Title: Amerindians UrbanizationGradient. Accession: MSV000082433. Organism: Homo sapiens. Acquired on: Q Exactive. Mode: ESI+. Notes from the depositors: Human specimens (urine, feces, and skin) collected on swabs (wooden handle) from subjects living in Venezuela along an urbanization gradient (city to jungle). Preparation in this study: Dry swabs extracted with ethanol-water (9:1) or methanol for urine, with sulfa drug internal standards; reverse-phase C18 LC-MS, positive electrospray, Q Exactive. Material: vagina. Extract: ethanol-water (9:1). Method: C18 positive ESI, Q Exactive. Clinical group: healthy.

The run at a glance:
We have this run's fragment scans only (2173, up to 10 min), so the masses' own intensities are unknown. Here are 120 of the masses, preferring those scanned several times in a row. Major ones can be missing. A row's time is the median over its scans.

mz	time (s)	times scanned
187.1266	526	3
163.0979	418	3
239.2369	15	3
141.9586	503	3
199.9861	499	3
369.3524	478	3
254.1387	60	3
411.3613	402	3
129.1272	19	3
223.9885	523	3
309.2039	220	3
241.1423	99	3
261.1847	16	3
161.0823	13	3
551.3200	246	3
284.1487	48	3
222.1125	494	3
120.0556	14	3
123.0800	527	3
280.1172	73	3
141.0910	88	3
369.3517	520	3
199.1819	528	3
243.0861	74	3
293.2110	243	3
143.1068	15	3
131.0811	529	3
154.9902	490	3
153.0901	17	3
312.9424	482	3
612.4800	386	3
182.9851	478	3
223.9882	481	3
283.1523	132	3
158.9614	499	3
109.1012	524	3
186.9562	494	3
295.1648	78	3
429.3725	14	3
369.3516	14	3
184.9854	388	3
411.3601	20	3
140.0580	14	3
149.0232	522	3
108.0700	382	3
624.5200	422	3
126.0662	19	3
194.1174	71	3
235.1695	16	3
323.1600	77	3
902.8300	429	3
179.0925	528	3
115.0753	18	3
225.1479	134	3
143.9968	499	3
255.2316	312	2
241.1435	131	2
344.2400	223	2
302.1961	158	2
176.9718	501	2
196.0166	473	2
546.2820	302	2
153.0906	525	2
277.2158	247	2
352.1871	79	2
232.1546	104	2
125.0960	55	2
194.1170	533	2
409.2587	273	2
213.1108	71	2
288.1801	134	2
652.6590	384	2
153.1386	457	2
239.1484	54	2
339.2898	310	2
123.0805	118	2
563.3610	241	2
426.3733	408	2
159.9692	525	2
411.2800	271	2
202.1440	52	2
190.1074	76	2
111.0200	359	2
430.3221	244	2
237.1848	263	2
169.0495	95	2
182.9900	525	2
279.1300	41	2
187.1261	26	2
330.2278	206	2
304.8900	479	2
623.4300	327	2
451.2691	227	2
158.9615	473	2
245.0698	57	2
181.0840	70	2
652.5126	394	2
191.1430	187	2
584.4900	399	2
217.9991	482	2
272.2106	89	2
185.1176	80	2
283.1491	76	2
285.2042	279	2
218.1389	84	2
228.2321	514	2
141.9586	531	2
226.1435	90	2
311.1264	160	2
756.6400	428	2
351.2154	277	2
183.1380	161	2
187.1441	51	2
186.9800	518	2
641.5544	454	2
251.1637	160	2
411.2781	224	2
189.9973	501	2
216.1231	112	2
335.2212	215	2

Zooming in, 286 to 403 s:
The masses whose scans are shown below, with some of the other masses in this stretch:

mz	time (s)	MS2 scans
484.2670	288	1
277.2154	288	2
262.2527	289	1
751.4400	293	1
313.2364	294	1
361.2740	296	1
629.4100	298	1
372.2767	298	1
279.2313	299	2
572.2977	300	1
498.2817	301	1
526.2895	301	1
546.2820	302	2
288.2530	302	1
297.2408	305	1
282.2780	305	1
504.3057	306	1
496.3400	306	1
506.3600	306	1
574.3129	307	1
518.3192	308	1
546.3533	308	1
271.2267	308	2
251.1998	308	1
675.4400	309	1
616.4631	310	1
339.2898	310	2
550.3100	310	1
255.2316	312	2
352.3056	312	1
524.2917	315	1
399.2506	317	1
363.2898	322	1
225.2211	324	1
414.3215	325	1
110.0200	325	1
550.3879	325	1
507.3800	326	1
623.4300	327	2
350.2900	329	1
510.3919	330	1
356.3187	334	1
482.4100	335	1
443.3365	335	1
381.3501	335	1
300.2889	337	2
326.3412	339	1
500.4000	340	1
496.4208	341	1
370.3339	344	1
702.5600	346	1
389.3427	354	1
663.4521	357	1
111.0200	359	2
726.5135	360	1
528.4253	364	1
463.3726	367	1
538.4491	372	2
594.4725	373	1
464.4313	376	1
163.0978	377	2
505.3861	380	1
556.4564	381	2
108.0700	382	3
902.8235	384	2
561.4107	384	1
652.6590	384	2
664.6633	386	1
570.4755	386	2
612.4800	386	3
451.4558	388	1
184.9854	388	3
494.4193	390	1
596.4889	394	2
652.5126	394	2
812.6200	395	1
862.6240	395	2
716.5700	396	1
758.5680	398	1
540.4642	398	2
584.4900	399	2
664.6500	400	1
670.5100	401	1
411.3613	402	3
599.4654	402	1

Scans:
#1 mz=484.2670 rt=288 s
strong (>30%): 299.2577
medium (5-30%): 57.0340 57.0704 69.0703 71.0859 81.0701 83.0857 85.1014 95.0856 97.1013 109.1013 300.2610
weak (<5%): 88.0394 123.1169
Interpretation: Composition C21H43NO9P+; not identified further. Estimated probability 1.00.
Assigned peaks:
  57.0340: C3H5O+
  57.0704: C4H9+
  69.0703: C5H9+
  71.0859: C5H11+
  81.0701: C6H9+
  83.0857: C6H11+
  85.1014: C6H13+
  88.0394: C3H6NO2+
  95.0856: C7H11+
  97.1013: C7H13+
  109.1013: C8H13+
  123.1169: C9H15+
  299.2577: C18H35O3+

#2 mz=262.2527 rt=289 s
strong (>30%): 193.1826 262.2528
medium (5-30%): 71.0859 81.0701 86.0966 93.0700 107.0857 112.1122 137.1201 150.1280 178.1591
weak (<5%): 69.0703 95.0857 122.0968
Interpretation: Composition C18H32N+; not identified further. Estimated probability 0.98.
Assigned peaks:
  69.0703: C5H9+
  71.0859: C5H11+
  81.0701: C6H9+
  86.0966: C5H12N+
  93.0700: C7H9+
  95.0857: C7H11+
  107.0857: C8H11+
  112.1122: C7H14N+
  122.0968: C8H12N+
  150.1280: C10H16N+
  178.1591: C12H20N+ (loss of C6H12)
  262.2528: C18H32N+ (precursor)

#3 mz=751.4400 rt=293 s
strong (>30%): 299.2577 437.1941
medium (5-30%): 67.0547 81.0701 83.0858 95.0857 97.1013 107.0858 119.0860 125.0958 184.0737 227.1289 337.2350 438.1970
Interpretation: Small ions: 119.0860 C9H11+, 107.0858 C8H11+, 97.1013 C7H13+, 95.0857 C7H11+, 83.0858 C6H11+, 81.0701 C6H9+, 67.0547 C5H7+.

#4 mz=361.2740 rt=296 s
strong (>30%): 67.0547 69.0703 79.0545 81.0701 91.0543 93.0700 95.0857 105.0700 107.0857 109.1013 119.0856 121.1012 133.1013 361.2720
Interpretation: Composition C23H37O3+; not identified further. Estimated probability 1.00.
Assigned peaks:
  67.0547: C5H7+
  69.0703: C5H9+
  79.0545: C6H7+
  81.0701: C6H9+
  91.0543: C7H7+
  93.0700: C7H9+
  95.0857: C7H11+
  105.0700: C8H9+
  107.0857: C8H11+
  109.1013: C8H13+
  119.0856: C9H11+
  361.2720: C23H37O3+ (precursor)

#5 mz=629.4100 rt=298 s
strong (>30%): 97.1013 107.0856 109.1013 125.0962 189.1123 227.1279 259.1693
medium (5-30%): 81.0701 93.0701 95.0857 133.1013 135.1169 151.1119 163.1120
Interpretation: Small ions: 135.1169 C10H15+, 109.1013 C8H13+, 107.0856 C8H11+, 97.1013 C7H13+, 95.0857 C7H11+, 93.0701 C7H9+, 81.0701 C6H9+.

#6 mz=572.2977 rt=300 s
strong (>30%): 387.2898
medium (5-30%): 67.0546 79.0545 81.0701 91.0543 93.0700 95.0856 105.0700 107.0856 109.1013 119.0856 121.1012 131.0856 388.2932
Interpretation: Composition C28H47NO9P+; not identified further. Estimated probability 0.93. Class: Glycerophospholipids.
Assigned peaks:
  67.0546: C5H7+
  79.0545: C6H7+
  81.0701: C6H9+
  91.0543: C7H7+
  93.0700: C7H9+
  95.0856: C7H11+
  105.0700: C8H9+
  107.0856: C8H11+
  109.1013: C8H13+
  119.0856: C9H11+
  131.0856: C10H11+
  387.2898: C25H39O3+

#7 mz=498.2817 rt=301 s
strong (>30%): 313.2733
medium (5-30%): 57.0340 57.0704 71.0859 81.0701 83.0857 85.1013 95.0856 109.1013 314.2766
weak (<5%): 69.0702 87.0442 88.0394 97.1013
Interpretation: Composition C22H45NO9P+; not identified further. Estimated probability 1.00. Class: Glycerophospholipids.
Assigned peaks:
  57.0340: C3H5O+
  57.0704: C4H9+
  69.0702: C5H9+
  71.0859: C5H11+
  81.0701: C6H9+
  83.0857: C6H11+
  85.1013: C6H13+
  87.0442: C4H7O2+
  88.0394: C3H6NO2+
  95.0856: C7H11+
  97.1013: C7H13+
  109.1013: C8H13+
  313.2733: C19H37O3+

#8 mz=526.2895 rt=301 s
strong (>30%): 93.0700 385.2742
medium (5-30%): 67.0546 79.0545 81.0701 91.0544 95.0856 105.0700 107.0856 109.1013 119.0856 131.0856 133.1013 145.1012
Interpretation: C27H44NO7P, [M+H]+: LPE 22:6 or an isomer (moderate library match). Compound class: lysophosphatidylethanolamine.
Assigned peaks:
  91.0544: C7H7+
  93.0700: C7H9+
  95.0856: C7H11+
  105.0700: C8H9+
  107.0856: C8H11+
  109.1013: C8H13+
  119.0856: C9H11+
  131.0856: C10H11+
  145.1012: C11H13+
  385.2742: C25H37O3+

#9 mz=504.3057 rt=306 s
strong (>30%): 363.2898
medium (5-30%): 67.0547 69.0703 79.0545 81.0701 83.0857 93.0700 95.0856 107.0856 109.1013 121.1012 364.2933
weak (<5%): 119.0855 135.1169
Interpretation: [M+H]+ of LPE 20:3, C25H46NO7P (rule-based lipid annotation). The chain is known only by its carbons and double bonds.
Assigned peaks:
  67.0547: C5H7+
  69.0703: C5H9+
  79.0545: C6H7+
  81.0701: C6H9+
  83.0857: C6H11+
  93.0700: C7H9+
  95.0856: C7H11+
  107.0856: C8H11+
  109.1013: C8H13+
  119.0855: C9H11+
  135.1169: C10H15+
  363.2898: C23H39O3+

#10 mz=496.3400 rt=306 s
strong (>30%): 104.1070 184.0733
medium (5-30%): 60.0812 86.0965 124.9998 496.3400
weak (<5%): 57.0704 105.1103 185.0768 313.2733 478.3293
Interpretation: [M+H]+ of LPC 16:0, C24H50NO7P (rule-based lipid annotation).
Assigned peaks:
  60.0812: C3H10N+
  86.0965: C5H12N+
  104.1070: C5H14NO+
  124.9998: C2H6O4P+
  184.0733: C5H15NO4P+
  496.3400: C24H51NO7P+ (precursor)

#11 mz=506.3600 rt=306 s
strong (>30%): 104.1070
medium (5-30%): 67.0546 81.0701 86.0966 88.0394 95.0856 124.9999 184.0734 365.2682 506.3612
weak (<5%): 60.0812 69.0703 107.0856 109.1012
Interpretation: Probably LPC O-18:2, C26H52NO6P, as [M+H]+. Estimated probability 0.72.
Assigned peaks:
  67.0546: C5H7+
  81.0701: C6H9+
  86.0966: C5H12N+
  88.0394: C3H6NO2+
  95.0856: C7H11+
  104.1070: C5H14NO+
  109.1012: C8H13+
  124.9999: C2H6O4P+
  184.0734: C5H15NO4P+
  506.3612: C26H53NO6P+ (precursor)

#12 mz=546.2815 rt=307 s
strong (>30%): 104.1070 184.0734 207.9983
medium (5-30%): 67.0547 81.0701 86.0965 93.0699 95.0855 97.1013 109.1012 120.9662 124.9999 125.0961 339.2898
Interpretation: Composition C24H46NNaO9P+; not identified further. Another ion of the same compound would help confirm this. Estimated probability 0.91.
Assigned peaks:
  67.0547: C5H7+
  81.0701: C6H9+
  86.0965: C5H12N+
  93.0699: C7H9+
  95.0855: C7H11+
  97.1013: C7H13+
  104.1070: C5H14NO+
  109.1012: C8H13+
  207.9983: C3H8NNaO6P+
  339.2898: C21H39O3+

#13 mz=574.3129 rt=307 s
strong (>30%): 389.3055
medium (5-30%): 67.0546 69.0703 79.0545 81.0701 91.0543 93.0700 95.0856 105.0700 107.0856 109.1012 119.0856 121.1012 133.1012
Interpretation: Composition C28H49NO9P+; not identified further. Estimated probability 0.99. Class: Glycerophospholipids.
Assigned peaks:
  67.0546: C5H7+
  69.0703: C5H9+
  79.0545: C6H7+
  81.0701: C6H9+
  91.0543: C7H7+
  93.0700: C7H9+
  95.0856: C7H11+
  105.0700: C8H9+
  107.0856: C8H11+
  109.1012: C8H13+
  119.0856: C9H11+
  389.3055: C25H41O3+

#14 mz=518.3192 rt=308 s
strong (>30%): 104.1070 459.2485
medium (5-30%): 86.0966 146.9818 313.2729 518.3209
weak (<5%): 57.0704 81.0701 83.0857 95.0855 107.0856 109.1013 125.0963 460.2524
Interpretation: Comes out with scan 10, and together they fit one molecule, C24H50NO7P, as [M+H]+ there and [M+Na]+ here. Lipid LPC 16:0 (C24H50NO7P, [M+Na]+), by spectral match. The spectrum gives chain length, not branching or attachment site.
Assigned peaks:
  57.0704: C4H9+
  81.0701: C6H9+
  83.0857: C6H11+
  86.0966: C5H12N+
  95.0855: C7H11+
  104.1070: C5H14NO+
  107.0856: C8H11+
  109.1013: C8H13+
  146.9818: C2H5NaO4P+
  313.2729: C19H37O3+
  459.2485: C21H41NaO7P+ (loss of C3H9N)
  518.3209: C24H50NNaO7P+ (precursor)

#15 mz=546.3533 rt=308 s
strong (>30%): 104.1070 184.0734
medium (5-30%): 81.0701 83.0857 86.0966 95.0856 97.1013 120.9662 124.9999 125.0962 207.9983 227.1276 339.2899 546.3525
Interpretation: Lipid: LPC 20:3 (C28H52NO7P, [M+H]+). The chain is known only by its carbons and double bonds.
Assigned peaks:
  81.0701: C6H9+
  83.0857: C6H11+
  86.0966: C5H12N+
  95.0856: C7H11+
  97.1013: C7H13+
  104.1070: C5H14NO+
  124.9999: C2H6O4P+
  184.0734: C5H15NO4P+
  227.1276: C12H19O4+
  339.2899: C21H39O3+
  546.3525: C28H53NO7P+ (precursor)

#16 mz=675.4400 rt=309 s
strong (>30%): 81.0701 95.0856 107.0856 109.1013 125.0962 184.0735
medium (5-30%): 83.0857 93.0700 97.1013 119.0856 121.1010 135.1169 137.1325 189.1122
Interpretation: Small ions: 137.1325 C10H17+, 135.1169 C10H15+, 119.0856 C9H11+, 109.1013 C8H13+, 107.0856 C8H11+, 97.1013 C7H13+, 95.0856 C7H11+, 93.0700 C7H9+, 83.0857 C6H11+, 81.0701 C6H9+.

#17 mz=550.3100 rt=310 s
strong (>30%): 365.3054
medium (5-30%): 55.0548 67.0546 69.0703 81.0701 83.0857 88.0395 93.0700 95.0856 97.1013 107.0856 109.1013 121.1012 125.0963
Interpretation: Composition C26H49NO9P+; not identified further. Estimated probability 0.99. Class: Glycerophospholipids.
Assigned peaks:
  55.0548: C4H7+
  67.0546: C5H7+
  69.0703: C5H9+
  81.0701: C6H9+
  83.0857: C6H11+
  88.0395: C3H6NO2+
  93.0700: C7H9+
  95.0856: C7H11+
  97.1013: C7H13+
  107.0856: C8H11+
  109.1013: C8H13+
  365.3054: C23H41O3+

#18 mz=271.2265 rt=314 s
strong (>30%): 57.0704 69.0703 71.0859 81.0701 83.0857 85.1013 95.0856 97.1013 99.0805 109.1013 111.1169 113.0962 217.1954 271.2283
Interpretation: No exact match. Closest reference: FA 18:1;O2 ([M+H-H2O]+ 297.2424), shifted by -26.0157 (-C2H2). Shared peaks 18, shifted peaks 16. That gives C16H31O3+. The formula is firmer than the structure.
Assigned peaks:
  57.0704: C4H9+
  69.0703: C5H9+
  71.0859: C5H11+
  81.0701: C6H9+
  83.0857: C6H11+
  85.1013: C6H13+
  95.0856: C7H11+
  97.1013: C7H13+
  99.0805: C6H11O+
  109.1013: C8H13+
  111.1169: C8H15+
  113.0962: C7H13O+
  217.1954: C16H25+ (loss of 3 H2O)
  271.2283: C16H31O3+ (precursor)

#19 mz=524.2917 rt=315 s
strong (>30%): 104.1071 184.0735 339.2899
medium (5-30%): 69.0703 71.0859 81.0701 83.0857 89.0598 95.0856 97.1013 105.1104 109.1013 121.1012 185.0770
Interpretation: Small ions: 109.1013 C8H13+, 104.1071 C5H14NO+, 97.1013 C7H13+, 95.0856 C7H11+, 89.0598 C4H9O2+, 83.0857 C6H11+, 81.0701 C6H9+, 71.0859 C5H11+, 69.0703 C5H9+. Possible markers: 104.1071 (choline).

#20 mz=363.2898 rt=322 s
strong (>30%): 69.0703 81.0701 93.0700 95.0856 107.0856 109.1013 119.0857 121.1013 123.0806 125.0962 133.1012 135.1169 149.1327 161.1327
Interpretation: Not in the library, but it fragments like FA 18:4 ethyl ester offset by +58.0419 = +C3H6O. (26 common, 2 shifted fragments) Formula C23H38O3, [M+H]+. The formula is firmer than the structure.
Assigned peaks:
  69.0703: C5H9+
  81.0701: C6H9+
  93.0700: C7H9+
  95.0856: C7H11+
  107.0856: C8H11+
  109.1013: C8H13+
  119.0857: C9H11+
  123.0806: C8H11O+
  135.1169: C10H15+
  149.1327: C11H17+
  161.1327: C12H17+

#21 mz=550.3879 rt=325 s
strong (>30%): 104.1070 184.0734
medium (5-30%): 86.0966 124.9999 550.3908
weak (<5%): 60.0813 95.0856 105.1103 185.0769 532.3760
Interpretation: LPC 20:1, C28H56NO7P, [M+H]+; lysophosphatidylcholine by its class-specific fragments.
Assigned peaks:
  60.0813: C3H10N+
  86.0966: C5H12N+
  104.1070: C5H14NO+
  124.9999: C2H6O4P+
  184.0734: C5H15NO4P+
  550.3908: C28H57NO7P+ (precursor)

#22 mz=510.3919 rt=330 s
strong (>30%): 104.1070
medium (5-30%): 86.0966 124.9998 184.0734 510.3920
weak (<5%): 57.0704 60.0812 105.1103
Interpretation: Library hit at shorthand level: LPC O-18:0 | C26H56NO6P | [M+H]+.
Assigned peaks:
  57.0704: C4H9+
  60.0812: C3H10N+
  86.0966: C5H12N+
  104.1070: C5H14NO+
  124.9998: C2H6O4P+
  184.0734: C5H15NO4P+
  510.3920: C26H57NO6P+ (precursor)

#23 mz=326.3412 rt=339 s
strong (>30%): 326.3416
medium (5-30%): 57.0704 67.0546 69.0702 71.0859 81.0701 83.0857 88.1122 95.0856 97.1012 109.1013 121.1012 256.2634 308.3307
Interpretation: Tentative composition C21H44NO+. Estimated probability 0.63.
Assigned peaks:
  57.0704: C4H9+
  67.0546: C5H7+
  69.0702: C5H9+
  71.0859: C5H11+
  81.0701: C6H9+
  83.0857: C6H11+
  88.1122: C5H14N+
  95.0856: C7H11+
  97.1012: C7H13+
  109.1013: C8H13+
  256.2634: C16H34NO+ (loss of C5H10)
  308.3307: C21H42N+ (loss of H2O)
  326.3416: C21H44NO+ (precursor)

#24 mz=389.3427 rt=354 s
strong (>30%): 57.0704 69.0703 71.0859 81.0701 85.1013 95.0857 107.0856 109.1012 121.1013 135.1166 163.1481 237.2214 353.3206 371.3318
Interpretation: Tentative composition C26H45O2+. Estimated probability 0.77.
Assigned peaks:
  57.0704: C4H9+
  69.0703: C5H9+
  71.0859: C5H11+
  81.0701: C6H9+
  85.1013: C6H13+
  95.0857: C7H11+
  107.0856: C8H11+
  109.1012: C8H13+
  135.1166: C10H15+
  163.1481: C12H19+
  237.2214: C16H29O+
  353.3206: C26H41+ (loss of 2 H2O)
  371.3318: C26H43O+ (loss of H2O)

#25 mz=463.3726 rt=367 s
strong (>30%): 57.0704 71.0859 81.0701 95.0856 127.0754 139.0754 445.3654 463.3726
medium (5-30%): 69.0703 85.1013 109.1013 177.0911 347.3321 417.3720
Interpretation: Small ions: 109.1013 C8H13+, 95.0856 C7H11+, 85.1013 C6H13+, 81.0701 C6H9+, 71.0859 C5H11+, 69.0703 C5H9+, 57.0704 C4H9+. Tentative formulas, best first: C24H51N2O6+, score 0.34.

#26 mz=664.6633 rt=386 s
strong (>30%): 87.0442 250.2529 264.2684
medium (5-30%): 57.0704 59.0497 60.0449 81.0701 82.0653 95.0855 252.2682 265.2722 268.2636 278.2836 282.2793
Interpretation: Cer 43:1;O2, C43H85NO3, [M+H]+; ceramide by its class-specific fragments.
Assigned peaks:
  57.0704: C4H9+
  59.0497: C3H7O+
  60.0449: C2H6NO+
  81.0701: C6H9+
  82.0653: C5H8N+
  87.0442: C4H7O2+
  95.0855: C7H11+
  250.2529: C17H32N+
  252.2682: C17H34N+
  264.2684: C18H34N+
  268.2636: C17H34NO+
  278.2836: C19H36N+
  282.2793: C18H36NO+

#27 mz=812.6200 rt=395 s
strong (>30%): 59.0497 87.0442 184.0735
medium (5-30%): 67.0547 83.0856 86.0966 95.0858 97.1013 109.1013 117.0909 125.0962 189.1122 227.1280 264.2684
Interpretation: Fragments are those of a phosphatidylcholine. Mass fits PC 38:3, C46H86NO8P, as [M+H]+.
Assigned peaks:
  59.0497: C3H7O+
  67.0547: C5H7+
  83.0856: C6H11+
  86.0966: C5H12N+
  87.0442: C4H7O2+
  95.0858: C7H11+
  97.1013: C7H13+
  109.1013: C8H13+
  117.0909: C6H13O2+
  184.0735: C5H15NO4P+
  189.1122: C9H17O4+
  227.1280: C12H19O4+
  264.2684: C18H34N+

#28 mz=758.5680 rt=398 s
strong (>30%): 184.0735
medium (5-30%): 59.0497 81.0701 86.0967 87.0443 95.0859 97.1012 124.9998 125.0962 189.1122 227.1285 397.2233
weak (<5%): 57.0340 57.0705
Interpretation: Fragments are those of a phosphatidylcholine. Mass fits PC 34:2, C42H80NO8P, as [M+H]+.
Assigned peaks:
  59.0497: C3H7O+
  81.0701: C6H9+
  86.0967: C5H12N+
  87.0443: C4H7O2+
  95.0859: C7H11+
  97.1012: C7H13+
  124.9998: C2H6O4P+
  184.0735: C5H15NO4P+
  189.1122: C9H17O4+
  227.1285: C12H19O4+

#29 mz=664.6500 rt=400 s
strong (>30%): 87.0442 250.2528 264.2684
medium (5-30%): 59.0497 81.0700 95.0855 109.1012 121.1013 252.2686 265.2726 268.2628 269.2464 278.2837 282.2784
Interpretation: Small ions: 109.1012 C8H13+, 95.0855 C7H11+, 87.0442 C4H7O2+, 81.0700 C6H9+, 59.0497 C3H7O+.

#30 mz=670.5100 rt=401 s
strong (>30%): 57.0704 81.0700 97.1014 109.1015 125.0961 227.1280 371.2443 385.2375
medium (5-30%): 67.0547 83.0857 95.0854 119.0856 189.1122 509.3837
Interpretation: Small ions: 119.0856 C9H11+, 109.1015 C8H13+, 97.1014 C7H13+, 95.0854 C7H11+, 83.0857 C6H11+, 81.0700 C6H9+, 67.0547 C5H7+, 57.0704 C4H9+. Tentative formulas, best first: C38H72NO6S+, score 0.10.

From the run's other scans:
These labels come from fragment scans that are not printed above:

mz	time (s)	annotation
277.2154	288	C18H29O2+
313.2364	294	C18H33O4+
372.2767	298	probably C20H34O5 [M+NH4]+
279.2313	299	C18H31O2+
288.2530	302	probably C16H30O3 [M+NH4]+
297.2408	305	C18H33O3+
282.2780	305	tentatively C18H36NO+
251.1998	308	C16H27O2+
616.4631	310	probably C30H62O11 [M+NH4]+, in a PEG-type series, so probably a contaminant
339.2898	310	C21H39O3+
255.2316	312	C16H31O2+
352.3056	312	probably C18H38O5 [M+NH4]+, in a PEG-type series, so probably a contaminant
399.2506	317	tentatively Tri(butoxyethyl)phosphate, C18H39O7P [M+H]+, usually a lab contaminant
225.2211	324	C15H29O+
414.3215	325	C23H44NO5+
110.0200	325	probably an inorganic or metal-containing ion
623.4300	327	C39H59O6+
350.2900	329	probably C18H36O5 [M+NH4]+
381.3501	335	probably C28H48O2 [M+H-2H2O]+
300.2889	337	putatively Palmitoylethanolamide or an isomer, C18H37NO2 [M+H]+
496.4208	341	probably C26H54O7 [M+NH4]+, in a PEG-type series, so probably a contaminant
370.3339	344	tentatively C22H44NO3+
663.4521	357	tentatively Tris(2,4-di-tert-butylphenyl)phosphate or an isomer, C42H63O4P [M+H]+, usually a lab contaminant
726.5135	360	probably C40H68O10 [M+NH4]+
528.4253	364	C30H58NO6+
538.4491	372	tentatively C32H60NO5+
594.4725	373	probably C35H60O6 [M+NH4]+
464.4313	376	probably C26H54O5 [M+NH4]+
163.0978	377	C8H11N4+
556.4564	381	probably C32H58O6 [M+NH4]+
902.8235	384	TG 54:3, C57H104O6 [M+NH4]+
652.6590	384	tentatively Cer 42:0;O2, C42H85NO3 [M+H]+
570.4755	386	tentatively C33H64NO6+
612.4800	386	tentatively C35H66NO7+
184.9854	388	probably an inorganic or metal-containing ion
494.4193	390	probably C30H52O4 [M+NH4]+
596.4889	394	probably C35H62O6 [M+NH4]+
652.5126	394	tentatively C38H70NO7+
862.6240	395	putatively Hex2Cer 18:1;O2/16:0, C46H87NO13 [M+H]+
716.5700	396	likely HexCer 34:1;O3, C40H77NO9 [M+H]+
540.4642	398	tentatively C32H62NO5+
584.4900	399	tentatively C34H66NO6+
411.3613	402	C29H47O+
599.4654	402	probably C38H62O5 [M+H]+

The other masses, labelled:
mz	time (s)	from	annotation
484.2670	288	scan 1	C21H43NO9P+
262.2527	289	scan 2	C18H32N+
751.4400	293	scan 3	not assigned
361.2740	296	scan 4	C23H37O3+
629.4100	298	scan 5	not assigned
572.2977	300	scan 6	C28H47NO9P+
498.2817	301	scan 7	C22H45NO9P+
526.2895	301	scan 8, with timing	tentatively LPE 22:6 or an isomer, C27H44NO7P [M+H]+, though it may just be [M+Na]+ of the molecule that gives 504.3057 (LPE 20:3)
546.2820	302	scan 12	probably C24H46NNaO9P+
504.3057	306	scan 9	LPE 20:3, C25H46NO7P [M+H]+
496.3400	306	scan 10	LPC 16:0, C24H50NO7P [M+H]+
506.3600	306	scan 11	likely LPC O-18:2, C26H52NO6P [M+H]+
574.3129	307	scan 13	C28H49NO9P+
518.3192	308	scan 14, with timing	probably [M+Na]+ of the molecule that gives 496.3400 (LPC 16:0)
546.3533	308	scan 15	LPC 20:3, C28H52NO7P [M+H]+
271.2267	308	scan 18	C16H31O3+
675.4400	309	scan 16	not assigned
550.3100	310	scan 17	C26H49NO9P+
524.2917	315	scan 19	not assigned
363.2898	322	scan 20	probably C23H38O3 [M+H]+
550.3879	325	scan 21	LPC 20:1, C28H56NO7P [M+H]+
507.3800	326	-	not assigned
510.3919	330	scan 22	putatively LPC O-18:0, C26H56NO6P [M+H]+
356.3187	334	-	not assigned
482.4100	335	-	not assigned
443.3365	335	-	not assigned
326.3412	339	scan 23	tentatively C21H44NO+
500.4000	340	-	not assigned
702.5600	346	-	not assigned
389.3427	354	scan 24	tentatively C26H45O2+
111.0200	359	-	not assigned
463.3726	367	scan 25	not assigned
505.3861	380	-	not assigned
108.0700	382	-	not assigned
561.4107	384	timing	probably [M+Na]+ of the molecule that gives 556.4564 (C32H58O6)
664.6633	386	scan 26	Cer 43:1;O2, C43H85NO3 [M+H]+
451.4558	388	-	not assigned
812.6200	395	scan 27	PC 38:3, C46H86NO8P [M+H]+
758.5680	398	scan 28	PC 34:2, C42H80NO8P [M+H]+
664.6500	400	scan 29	not assigned
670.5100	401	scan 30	not assigned

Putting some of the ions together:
- At 306 s, 2 masses probably come from one molecule, LPC 16:0 (C24H50NO7P): 496.3400 [M+H]+ and 518.3192 [M+Na]+.
- At 381 s, 2 masses probably come from one molecule, C32H58O6: 556.4564 [M+NH4]+ and 561.4107 [M+Na]+.